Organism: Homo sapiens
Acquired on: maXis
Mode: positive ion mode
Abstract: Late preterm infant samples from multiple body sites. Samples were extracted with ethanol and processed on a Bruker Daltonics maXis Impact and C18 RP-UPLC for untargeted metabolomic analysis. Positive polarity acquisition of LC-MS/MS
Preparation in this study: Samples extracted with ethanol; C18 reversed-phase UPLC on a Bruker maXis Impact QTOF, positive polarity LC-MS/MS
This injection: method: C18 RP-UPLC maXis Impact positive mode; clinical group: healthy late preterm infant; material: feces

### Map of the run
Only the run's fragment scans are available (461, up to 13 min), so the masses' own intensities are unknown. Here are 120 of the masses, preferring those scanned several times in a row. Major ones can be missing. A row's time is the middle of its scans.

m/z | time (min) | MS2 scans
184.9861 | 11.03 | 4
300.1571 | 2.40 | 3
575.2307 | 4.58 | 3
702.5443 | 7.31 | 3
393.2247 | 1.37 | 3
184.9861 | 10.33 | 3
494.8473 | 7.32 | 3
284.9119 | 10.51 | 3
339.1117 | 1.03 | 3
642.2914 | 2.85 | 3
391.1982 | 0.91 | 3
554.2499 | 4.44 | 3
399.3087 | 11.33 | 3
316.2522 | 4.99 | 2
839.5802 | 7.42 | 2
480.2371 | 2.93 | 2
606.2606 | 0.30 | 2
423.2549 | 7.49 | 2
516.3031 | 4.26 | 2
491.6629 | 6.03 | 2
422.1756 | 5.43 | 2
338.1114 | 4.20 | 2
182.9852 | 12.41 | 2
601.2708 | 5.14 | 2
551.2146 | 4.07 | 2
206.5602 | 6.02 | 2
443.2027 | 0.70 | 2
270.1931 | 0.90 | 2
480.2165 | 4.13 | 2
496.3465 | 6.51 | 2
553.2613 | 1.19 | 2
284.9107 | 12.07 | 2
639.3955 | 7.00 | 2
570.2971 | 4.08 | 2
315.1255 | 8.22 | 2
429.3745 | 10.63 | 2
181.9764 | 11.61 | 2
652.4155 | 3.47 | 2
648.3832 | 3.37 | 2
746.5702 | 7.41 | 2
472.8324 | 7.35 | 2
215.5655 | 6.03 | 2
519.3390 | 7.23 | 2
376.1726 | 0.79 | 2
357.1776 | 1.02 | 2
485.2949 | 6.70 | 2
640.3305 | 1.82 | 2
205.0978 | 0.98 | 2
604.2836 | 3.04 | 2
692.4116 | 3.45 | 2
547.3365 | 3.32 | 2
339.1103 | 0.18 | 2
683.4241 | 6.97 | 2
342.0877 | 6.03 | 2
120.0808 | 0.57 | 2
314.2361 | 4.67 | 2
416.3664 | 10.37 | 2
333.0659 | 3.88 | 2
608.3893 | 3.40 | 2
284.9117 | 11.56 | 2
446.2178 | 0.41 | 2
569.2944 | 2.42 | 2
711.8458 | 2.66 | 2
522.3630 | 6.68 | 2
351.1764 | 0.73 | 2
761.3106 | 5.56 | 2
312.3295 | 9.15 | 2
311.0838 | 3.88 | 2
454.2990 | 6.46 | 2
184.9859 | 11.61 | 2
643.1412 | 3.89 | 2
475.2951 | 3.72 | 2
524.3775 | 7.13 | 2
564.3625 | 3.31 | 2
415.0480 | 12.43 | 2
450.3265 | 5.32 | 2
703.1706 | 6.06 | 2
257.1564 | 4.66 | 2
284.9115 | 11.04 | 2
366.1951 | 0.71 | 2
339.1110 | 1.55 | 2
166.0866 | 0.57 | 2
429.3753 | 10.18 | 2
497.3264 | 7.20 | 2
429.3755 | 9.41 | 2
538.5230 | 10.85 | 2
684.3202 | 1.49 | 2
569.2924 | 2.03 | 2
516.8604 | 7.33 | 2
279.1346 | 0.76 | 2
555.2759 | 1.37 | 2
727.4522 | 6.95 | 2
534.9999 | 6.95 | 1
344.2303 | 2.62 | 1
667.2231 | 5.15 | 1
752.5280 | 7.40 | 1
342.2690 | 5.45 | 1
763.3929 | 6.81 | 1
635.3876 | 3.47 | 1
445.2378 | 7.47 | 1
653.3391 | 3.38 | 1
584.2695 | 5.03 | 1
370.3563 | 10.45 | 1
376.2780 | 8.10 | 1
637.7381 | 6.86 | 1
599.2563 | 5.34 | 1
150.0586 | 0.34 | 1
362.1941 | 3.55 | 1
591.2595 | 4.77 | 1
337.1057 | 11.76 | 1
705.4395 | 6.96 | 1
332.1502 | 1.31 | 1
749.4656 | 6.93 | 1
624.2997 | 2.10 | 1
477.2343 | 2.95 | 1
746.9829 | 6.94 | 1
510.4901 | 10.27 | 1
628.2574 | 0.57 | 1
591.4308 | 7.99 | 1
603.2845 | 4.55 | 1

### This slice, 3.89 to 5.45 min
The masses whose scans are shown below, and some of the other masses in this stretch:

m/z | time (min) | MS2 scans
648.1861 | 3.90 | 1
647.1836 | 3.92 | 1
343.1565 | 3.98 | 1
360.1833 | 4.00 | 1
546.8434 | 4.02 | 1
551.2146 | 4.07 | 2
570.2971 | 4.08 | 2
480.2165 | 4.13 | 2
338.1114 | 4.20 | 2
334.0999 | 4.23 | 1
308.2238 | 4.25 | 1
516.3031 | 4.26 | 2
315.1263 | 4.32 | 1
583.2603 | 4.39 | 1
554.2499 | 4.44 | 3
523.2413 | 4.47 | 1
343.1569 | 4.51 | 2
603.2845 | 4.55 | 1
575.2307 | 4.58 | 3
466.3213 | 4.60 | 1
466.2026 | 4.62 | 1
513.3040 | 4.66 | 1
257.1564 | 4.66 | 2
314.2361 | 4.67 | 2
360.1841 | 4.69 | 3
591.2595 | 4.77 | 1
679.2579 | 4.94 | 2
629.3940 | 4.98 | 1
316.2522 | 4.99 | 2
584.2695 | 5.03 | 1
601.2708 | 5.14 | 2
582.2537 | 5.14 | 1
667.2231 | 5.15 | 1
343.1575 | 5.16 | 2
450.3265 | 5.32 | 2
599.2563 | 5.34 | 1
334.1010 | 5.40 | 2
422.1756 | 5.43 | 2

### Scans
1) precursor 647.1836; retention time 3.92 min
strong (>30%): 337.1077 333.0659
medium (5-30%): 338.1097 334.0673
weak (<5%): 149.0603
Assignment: Tentative formulas, best first: C27H35O18+ 0.48.

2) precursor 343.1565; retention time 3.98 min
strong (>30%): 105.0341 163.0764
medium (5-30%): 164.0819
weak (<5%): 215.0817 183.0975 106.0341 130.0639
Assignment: Tentatively Di(propylene glycol) dibenzoate, CC(COCC(C)OC(=O)c1ccccc1)OC(=O)c1ccccc1 (C20H22O5, [M+H]+). (p = 0.60). Class: Benzene and substituted derivatives.
Ranked candidates for C20H22O5 [M+H]+:
- Di(propylene glycol) dibenzoate, CC(COCC(C)OC(=O)c1ccccc1)OC(=O)c1ccccc1 (0.60)
- 2-(2-benzoyloxypropoxy)propyl benzoate, CC(COC(=O)c1ccccc1)OCC(C)OC(=O)c1ccccc1 (0.11)
- 3-(3-benzoyloxypropoxy)propyl benzoate, O=C(OCCCOCCCOC(=O)c1ccccc1)c1ccccc1 (0.10)
- 2-(1-benzoyloxypropan-2-yloxy)propyl benzoate, CC(COC(=O)c1ccccc1)OC(C)COC(=O)c1ccccc1 (0.09)
- not listed (0.10)
Peak formulas, by exact mass:
- 163.0764 C10H11O2+ loss of C10H12O3
- 105.0341 C7H5O+

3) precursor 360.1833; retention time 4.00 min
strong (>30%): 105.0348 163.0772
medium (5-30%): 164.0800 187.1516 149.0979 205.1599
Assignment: Tentatively Di(propylene glycol) dibenzoate, CC(COCC(C)OC(=O)c1ccccc1)OC(=O)c1ccccc1 (C20H22O5, [M+NH4]+). (p = 0.62). Class: Benzene and substituted derivatives.
Ranked candidates for C20H22O5 [M+NH4]+:
- Di(propylene glycol) dibenzoate, CC(COCC(C)OC(=O)c1ccccc1)OC(=O)c1ccccc1 (0.62)
- 2-(2-benzoyloxypropoxy)propyl benzoate, CC(COC(=O)c1ccccc1)OCC(C)OC(=O)c1ccccc1 (0.14)
- 2-(1-benzoyloxypropan-2-yloxy)propyl benzoate, CC(COC(=O)c1ccccc1)OC(C)COC(=O)c1ccccc1 (0.06)
- 3-(3-benzoyloxypropoxy)propyl benzoate, O=C(OCCCOCCCOC(=O)c1ccccc1)c1ccccc1 (0.04)
- not listed (0.14)
Peak formulas, by exact mass:
- 205.1599 C14H21O+ loss of C6H5NO4
- 163.0772 C10H11O2+ loss of C10H15NO3
- 149.0979 C10H13O+
- 105.0348 C7H5O+

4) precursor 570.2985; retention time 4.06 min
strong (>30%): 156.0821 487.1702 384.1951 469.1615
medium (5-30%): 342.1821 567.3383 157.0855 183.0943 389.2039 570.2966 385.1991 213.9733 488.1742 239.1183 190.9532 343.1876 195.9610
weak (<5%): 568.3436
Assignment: Best ion formula, uncertain: C29H40N5O7+. (p = 0.60).
Peak formulas, by exact mass:
- 570.2966 precursor
- 239.1183 C15H15N2O+
- 183.0943 C12H11N2+
- 156.0821 C11H10N+

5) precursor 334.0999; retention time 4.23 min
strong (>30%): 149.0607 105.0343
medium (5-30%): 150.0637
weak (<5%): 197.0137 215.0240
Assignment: Unknown.

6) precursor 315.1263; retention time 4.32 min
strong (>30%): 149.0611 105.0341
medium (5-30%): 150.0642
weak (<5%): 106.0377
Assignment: Likely Diethylene glycol dibenzoate, O=C(OCCOCCOC(=O)c1ccccc1)c1ccccc1 or a close isomer (C18H18O5, [M+H]+). (p = 0.89).
Ranked candidates for C18H18O5 [M+H]+:
- Diethylene glycol dibenzoate, O=C(OCCOCCOC(=O)c1ccccc1)c1ccccc1 (0.48)
- not listed (0.52)
Peak formulas, by exact mass:
- 149.0611 C9H9O2+ loss of C9H10O3
- 105.0341 C7H5O+

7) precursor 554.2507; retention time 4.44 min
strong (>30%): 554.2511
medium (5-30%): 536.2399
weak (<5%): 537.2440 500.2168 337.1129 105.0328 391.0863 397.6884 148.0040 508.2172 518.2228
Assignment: Precursor loses H2O to 536.2399, 3 H2O to 500.2168. Tentative formulas, best first: C34H37NO4P+ 0.14.

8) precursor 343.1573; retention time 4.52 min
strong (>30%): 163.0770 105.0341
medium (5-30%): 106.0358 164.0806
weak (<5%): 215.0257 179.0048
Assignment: Tentatively Di(propylene glycol) dibenzoate, CC(COCC(C)OC(=O)c1ccccc1)OC(=O)c1ccccc1 (C20H22O5, [M+H]+). (p = 0.61). Class: Benzene and substituted derivatives.
Ranked candidates for C20H22O5 [M+H]+:
- Di(propylene glycol) dibenzoate, CC(COCC(C)OC(=O)c1ccccc1)OC(=O)c1ccccc1 (0.61)
- 2-(2-benzoyloxypropoxy)propyl benzoate, CC(COC(=O)c1ccccc1)OCC(C)OC(=O)c1ccccc1 (0.11)
- 3-(3-benzoyloxypropoxy)propyl benzoate, O=C(OCCCOCCCOC(=O)c1ccccc1)c1ccccc1 (0.10)
- 2-(1-benzoyloxypropan-2-yloxy)propyl benzoate, CC(COC(=O)c1ccccc1)OC(C)COC(=O)c1ccccc1 (0.09)
- not listed (0.09)
Peak formulas, by exact mass:
- 163.0770 C10H11O2+ loss of C10H12O3
- 105.0341 C7H5O+

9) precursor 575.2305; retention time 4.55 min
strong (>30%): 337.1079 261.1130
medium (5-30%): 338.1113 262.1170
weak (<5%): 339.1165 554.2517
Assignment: Best ion formula, uncertain: C31H36NaO9+. (p = 0.60)

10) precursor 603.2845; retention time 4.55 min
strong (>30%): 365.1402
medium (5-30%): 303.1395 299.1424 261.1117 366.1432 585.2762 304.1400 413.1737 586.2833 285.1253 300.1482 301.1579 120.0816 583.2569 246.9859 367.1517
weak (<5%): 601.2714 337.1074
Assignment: Precursor loses H2O to 585.2762. Tentative formulas, best first: C33H39N4O7+ 0.18.

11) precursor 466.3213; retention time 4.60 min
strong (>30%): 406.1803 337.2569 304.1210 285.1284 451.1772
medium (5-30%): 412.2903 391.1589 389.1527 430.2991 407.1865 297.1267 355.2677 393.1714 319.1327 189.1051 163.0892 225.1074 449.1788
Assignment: Best ion formula, uncertain: C26H44NO6+. A better scan would help confirm this. Some main peaks are unassigned, so the spectrum may be mixed.

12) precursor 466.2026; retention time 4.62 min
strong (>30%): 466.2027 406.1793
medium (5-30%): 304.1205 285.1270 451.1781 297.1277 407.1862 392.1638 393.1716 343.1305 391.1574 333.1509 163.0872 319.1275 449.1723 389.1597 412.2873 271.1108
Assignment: Best ion formula, uncertain: C25H28N3O6+. A better scan would help confirm this. (p = 0.64).
Ranked candidates for C25H27N3O6 [M+H]+:
- C=CC1=C(C)C(=Cc2[nH]c(C=C3NC(=O)C(C)=C3CCC(=O)O)c(CCC(=O)O)c2C)NC1=O (0.19)
- Uroerythrin, C=CC1=C(C)C(=O)N=C1C=c1[nH]c(=Cc2[nH]c(O)c(C)c2CCC(=O)O)c(CCC(=O)O)c1C (0.18)
- not listed (0.63)
Peak formulas, by exact mass:
- 466.2027 precursor
- 449.1723 C25H25N2O6+ loss of NH3
- 406.1793 C23H24N3O4+ loss of C2H4O2
- 393.1716 C24H25O5+ loss of CH3N3O
- 392.1638 C22H22N3O4+ loss of C3H6O2
- 391.1574 C24H23O5+ loss of CH5N3O
- 333.1509 C22H21O3+ loss of C3H7N3O3
- 304.1205 C16H18NO5+ loss of C9H10N2O
- 163.0872 C9H11N2O+

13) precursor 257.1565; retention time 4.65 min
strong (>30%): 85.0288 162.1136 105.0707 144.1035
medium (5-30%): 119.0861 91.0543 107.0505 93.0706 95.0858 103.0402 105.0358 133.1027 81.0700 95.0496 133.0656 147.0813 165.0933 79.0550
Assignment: Ion formula C17H21O2+; adduct and structure open. A better scan would help confirm this. (p = 0.95).
Peak formulas, by exact mass:
- 165.0933 C10H13O2+ loss of C7H8
- 147.0813 C10H11O+ loss of C7H10O
- 133.1027 C10H13+ loss of C7H8O2
- 133.0656 C9H9O+ loss of C8H12O
- 119.0861 C9H11+ loss of C8H10O2
- 107.0505 C7H7O+ loss of C10H14O
- 105.0707 C8H9+ loss of C9H12O2
- 105.0358 C7H5O+ loss of C10H16O
- 95.0858 C7H11+ loss of C10H10O2
- 95.0496 C6H7O+ loss of C11H14O
- 93.0706 C7H9+ loss of C10H12O2
- 91.0543 C7H7+ loss of C10H14O2
- 85.0288 C4H5O2+ loss of C13H16
- 81.0700 C6H9+ loss of C11H12O2
- 79.0550 C6H7+ loss of C11H14O2

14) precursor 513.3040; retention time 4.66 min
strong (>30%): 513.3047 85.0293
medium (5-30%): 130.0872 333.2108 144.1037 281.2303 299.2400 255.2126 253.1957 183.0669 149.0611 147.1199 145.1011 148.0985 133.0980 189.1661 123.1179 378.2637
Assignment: Best ion formula, uncertain: C26H45N2O6S+. (p = 0.56).
Ranked candidates for C26H44N2O6S [M+H]+:
- CCCCCCCC=CC=CC=CC(CC(=O)OC(CC(=O)[O-])C[N+](C)(C)C)SCC(N)C(=O)O (in silico) (0.15)
- not listed (0.85)
Peak formulas, by exact mass:
- 513.3047 precursor
- 378.2637 C22H36NO4+ loss of C4H9NO2S
- 253.1957 C19H25+
- 183.0669 C9H11O4+
- 149.0611 C9H9O2+
- 148.0985 C6H14NO3+
- 147.1199 C8H19S+
- 145.1011 C11H13+
- 144.1037 C7H14NO2+
- 133.0980 C5H13N2O2+
- 130.0872 C6H12NO2+
- 123.1179 C9H15+
- 85.0293 C4H5O2+

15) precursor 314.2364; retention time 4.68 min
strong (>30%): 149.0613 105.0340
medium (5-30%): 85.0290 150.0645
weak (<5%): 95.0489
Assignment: Best ion formula, uncertain: C17H32NO4+. A better scan would help confirm this. (p = 0.84).
Peak formulas, by exact mass:
- 149.0613 C9H9O2+
- 105.0340 C7H5O+
- 85.0290 C4H5O2+

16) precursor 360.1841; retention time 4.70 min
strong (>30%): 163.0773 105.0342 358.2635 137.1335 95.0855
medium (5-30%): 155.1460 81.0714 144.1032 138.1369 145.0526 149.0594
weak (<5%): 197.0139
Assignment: Best ion formula, uncertain: C20H26NO5+. (p = 0.60). Class: Benzene and substituted derivatives.
Ranked candidates for C20H22O5 [M+NH4]+:
- Di(propylene glycol) dibenzoate, CC(COCC(C)OC(=O)c1ccccc1)OC(=O)c1ccccc1 (0.29)
- 2-(2-benzoyloxypropoxy)propyl benzoate, CC(COC(=O)c1ccccc1)OCC(C)OC(=O)c1ccccc1 (0.13)
- 3-(3-benzoyloxypropoxy)propyl benzoate, O=C(OCCCOCCCOC(=O)c1ccccc1)c1ccccc1 (0.08)
- 2-(1-benzoyloxypropan-2-yloxy)propyl benzoate, CC(COC(=O)c1ccccc1)OC(C)COC(=O)c1ccccc1 (0.07)
- not listed (0.43)
Peak formulas, by exact mass:
- 163.0773 C10H11O2+ loss of C10H15NO3
- 149.0594 C9H9O2+
- 137.1335 C10H17+
- 105.0342 C7H5O+
- 95.0855 C7H11+
- 81.0714 C6H9+

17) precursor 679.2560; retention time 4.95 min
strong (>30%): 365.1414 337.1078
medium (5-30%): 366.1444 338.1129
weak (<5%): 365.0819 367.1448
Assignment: Tentative formulas, best first: C40H39O10+ 0.20; C33H43O15+ 0.09.

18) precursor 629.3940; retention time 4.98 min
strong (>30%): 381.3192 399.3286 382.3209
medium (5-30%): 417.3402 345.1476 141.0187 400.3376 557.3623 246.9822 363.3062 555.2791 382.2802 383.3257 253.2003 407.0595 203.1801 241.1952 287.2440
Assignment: Ion C33H57O11+, likely [M+H]+ of C33H56O11; structure open. (p = 0.91). Class: Steroids and steroid derivatives.
Peak formulas, by exact mass:
- 417.3402 C27H45O3+
- 399.3286 C27H43O2+
- 345.1476 C23H21O3+
- 241.1952 C18H25+
- 203.1801 C15H23+
- 141.0187 C6H5O4+

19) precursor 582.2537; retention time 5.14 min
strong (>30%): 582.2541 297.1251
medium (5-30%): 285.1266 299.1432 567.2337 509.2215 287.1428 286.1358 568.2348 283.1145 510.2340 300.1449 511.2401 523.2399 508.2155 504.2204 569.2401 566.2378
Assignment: Tentative formulas, best first: C35H36NO7+ 0.09.

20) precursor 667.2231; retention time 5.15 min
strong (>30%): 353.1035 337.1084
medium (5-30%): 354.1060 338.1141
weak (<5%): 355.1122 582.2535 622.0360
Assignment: Tentative formulas, best first: C31H39O16+ 0.43; C38H35O11+ 0.09.

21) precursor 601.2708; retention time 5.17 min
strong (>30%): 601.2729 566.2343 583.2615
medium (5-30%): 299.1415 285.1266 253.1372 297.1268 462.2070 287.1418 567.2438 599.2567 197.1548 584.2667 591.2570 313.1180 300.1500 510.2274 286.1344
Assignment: Ion C33H37N4O7+, likely [M+H]+ of C33H36N4O7; structure open. A better scan would help confirm this. (p = 0.90).
Peak formulas, by exact mass:
- 601.2729 precursor
- 583.2615 C33H35N4O6+ loss of H2O
- 566.2343 C33H32N3O6+ loss of H2O + NH3
- 300.1500 C20H18N3+
- 286.1344 C19H16N3+
- 253.1372 C16H17N2O+
- 197.1548 C12H21O2+

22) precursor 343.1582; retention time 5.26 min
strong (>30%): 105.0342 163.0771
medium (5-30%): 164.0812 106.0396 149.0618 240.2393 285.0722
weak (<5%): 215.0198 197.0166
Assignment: Tentatively Di(propylene glycol) dibenzoate, CC(COCC(C)OC(=O)c1ccccc1)OC(=O)c1ccccc1 (C20H22O5, [M+H]+). (p = 0.60).
Ranked candidates for C20H22O5 [M+H]+:
- Di(propylene glycol) dibenzoate, CC(COCC(C)OC(=O)c1ccccc1)OC(=O)c1ccccc1 (0.60)
- 2-(2-benzoyloxypropoxy)propyl benzoate, CC(COC(=O)c1ccccc1)OCC(C)OC(=O)c1ccccc1 (0.11)
- 3-(3-benzoyloxypropoxy)propyl benzoate, O=C(OCCCOCCCOC(=O)c1ccccc1)c1ccccc1 (0.10)
- 2-(1-benzoyloxypropan-2-yloxy)propyl benzoate, CC(COC(=O)c1ccccc1)OC(C)COC(=O)c1ccccc1 (0.09)
- not listed (0.10)
Peak formulas, by exact mass:
- 163.0771 C10H11O2+ loss of C10H12O3
- 149.0618 C9H9O2+ loss of C11H14O3
- 105.0342 C7H5O+

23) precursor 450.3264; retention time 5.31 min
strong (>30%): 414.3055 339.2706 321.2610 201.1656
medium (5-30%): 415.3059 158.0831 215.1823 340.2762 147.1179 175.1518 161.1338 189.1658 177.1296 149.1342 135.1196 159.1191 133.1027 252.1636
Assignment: Likely Glycoursodeoxycholic acid, CC(CCC(=O)NCC(=O)O)C1CCC2C3C(O)CC4CC(O)CCC4(C)C3CCC12C (C26H43NO5, [M+H]+). (p = 0.83). Class: Steroids and steroid derivatives.
Ranked candidates for C26H43NO5 [M+H]+:
- Glycoursodeoxycholic acid, CC(CCC(=O)NCC(=O)O)C1CCC2C3C(O)CC4CC(O)CCC4(C)C3CCC12C (0.83)
- glycodeoxycholic acid, CC(CCC(=O)NCC(=O)O)C1CCC2C3CCC4CC(O)CCC4(C)C3CC(O)C12C (0.03)
- not listed (0.14)
Peak formulas, by exact mass:
- 414.3055 C26H40NO3+ loss of 2 H2O
- 339.2706 C24H35O+
- 321.2610 C24H33+
- 252.1636 C14H22NO3+ loss of C12H22O2
- 215.1823 C16H23+
- 201.1656 C15H21+
- 189.1658 C14H21+
- 177.1296 C12H17O+
- 161.1338 C12H17+
- 159.1191 C12H15+
- 158.0831 C7H12NO3+
- 149.1342 C11H17+
- 147.1179 C11H15+
- 133.1027 C10H13+

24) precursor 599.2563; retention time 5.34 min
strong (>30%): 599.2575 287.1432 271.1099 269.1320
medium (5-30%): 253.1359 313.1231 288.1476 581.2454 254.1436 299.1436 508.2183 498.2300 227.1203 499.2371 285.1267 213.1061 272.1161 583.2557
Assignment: Best ion formula, uncertain: C33H35N4O7+. A better scan would help confirm this. (p = 0.86).
Ranked candidates for C33H34N4O7 [M+H]+:
- C=CC1=C(C)C(=Cc2[nH]c(C(=O)c3[nH]c(C=C4NC(=O)C(C)=C4C=C)c(C)c3CCC(=O)O)c(CCC(=O)O)c2C)NC1=O (0.28)
- not listed (0.72)
Peak formulas, by exact mass:
- 599.2575 precursor
- 581.2454 C33H33N4O6+ loss of H2O
- 508.2183 C32H30NO5+ loss of CH5N3O2
- 499.2371 C29H31N4O4+ loss of C4H4O3
- 253.1359 C16H17N2O+
- 227.1203 C14H15N2O+

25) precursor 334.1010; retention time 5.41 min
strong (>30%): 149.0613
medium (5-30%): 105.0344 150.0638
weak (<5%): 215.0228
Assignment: Unassigned.

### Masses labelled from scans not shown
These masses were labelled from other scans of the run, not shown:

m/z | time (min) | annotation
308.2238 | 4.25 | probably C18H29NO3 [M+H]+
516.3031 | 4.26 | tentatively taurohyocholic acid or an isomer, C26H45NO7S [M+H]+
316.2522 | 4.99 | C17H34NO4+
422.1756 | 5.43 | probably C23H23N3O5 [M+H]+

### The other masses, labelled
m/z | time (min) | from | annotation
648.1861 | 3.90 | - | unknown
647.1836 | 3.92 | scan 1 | unknown
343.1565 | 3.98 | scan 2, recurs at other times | tentatively Di(propylene glycol) dibenzoate, C20H22O5 [M+H]+, usually a lab contaminant (perhaps background, or a peak's tail)
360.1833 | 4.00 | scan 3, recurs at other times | tentatively Di(propylene glycol) dibenzoate, C20H22O5 [M+NH4]+, usually a lab contaminant (perhaps background, or a peak's tail)
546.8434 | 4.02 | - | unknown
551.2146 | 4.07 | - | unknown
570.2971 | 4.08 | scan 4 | tentatively C29H40N5O7+
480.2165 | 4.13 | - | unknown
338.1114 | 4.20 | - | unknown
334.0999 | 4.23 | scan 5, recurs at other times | unknown (perhaps background, or a peak's tail)
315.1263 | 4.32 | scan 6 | likely Diethylene glycol dibenzoate or an isomer, C18H18O5 [M+H]+, usually a lab contaminant
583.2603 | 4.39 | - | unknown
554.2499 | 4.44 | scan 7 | unknown
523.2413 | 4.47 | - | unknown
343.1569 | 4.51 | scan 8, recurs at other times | tentatively Di(propylene glycol) dibenzoate, C20H22O5 [M+H]+, usually a lab contaminant (perhaps background, or a peak's tail)
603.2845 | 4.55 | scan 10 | unknown
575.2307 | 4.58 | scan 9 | tentatively C31H36NaO9+
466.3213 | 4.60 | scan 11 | tentatively C26H44NO6+ (the spectrum may be mixed)
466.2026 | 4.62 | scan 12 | tentatively C25H28N3O6+
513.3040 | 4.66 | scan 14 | tentatively C26H45N2O6S+
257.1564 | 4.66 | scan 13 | probably C17H21O2+
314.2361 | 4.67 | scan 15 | tentatively C17H32NO4+
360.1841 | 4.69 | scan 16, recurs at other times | tentatively C20H26NO5+ (perhaps background, or a peak's tail)
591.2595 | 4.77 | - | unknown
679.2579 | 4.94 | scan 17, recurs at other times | unknown (perhaps background, or a peak's tail)
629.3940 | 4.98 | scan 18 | probably C33H56O11 [M+H]+
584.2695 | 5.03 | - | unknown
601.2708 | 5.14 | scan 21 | probably C33H36N4O7 [M+H]+
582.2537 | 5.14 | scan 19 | unknown
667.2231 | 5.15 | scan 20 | unknown
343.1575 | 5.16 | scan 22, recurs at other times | tentatively Di(propylene glycol) dibenzoate, C20H22O5 [M+H]+, usually a lab contaminant (perhaps background, or a peak's tail)
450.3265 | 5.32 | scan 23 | likely Glycoursodeoxycholic acid, C26H43NO5 [M+H]+
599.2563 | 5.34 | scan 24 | tentatively C33H35N4O7+
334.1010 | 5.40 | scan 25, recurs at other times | unknown (perhaps background, or a peak's tail)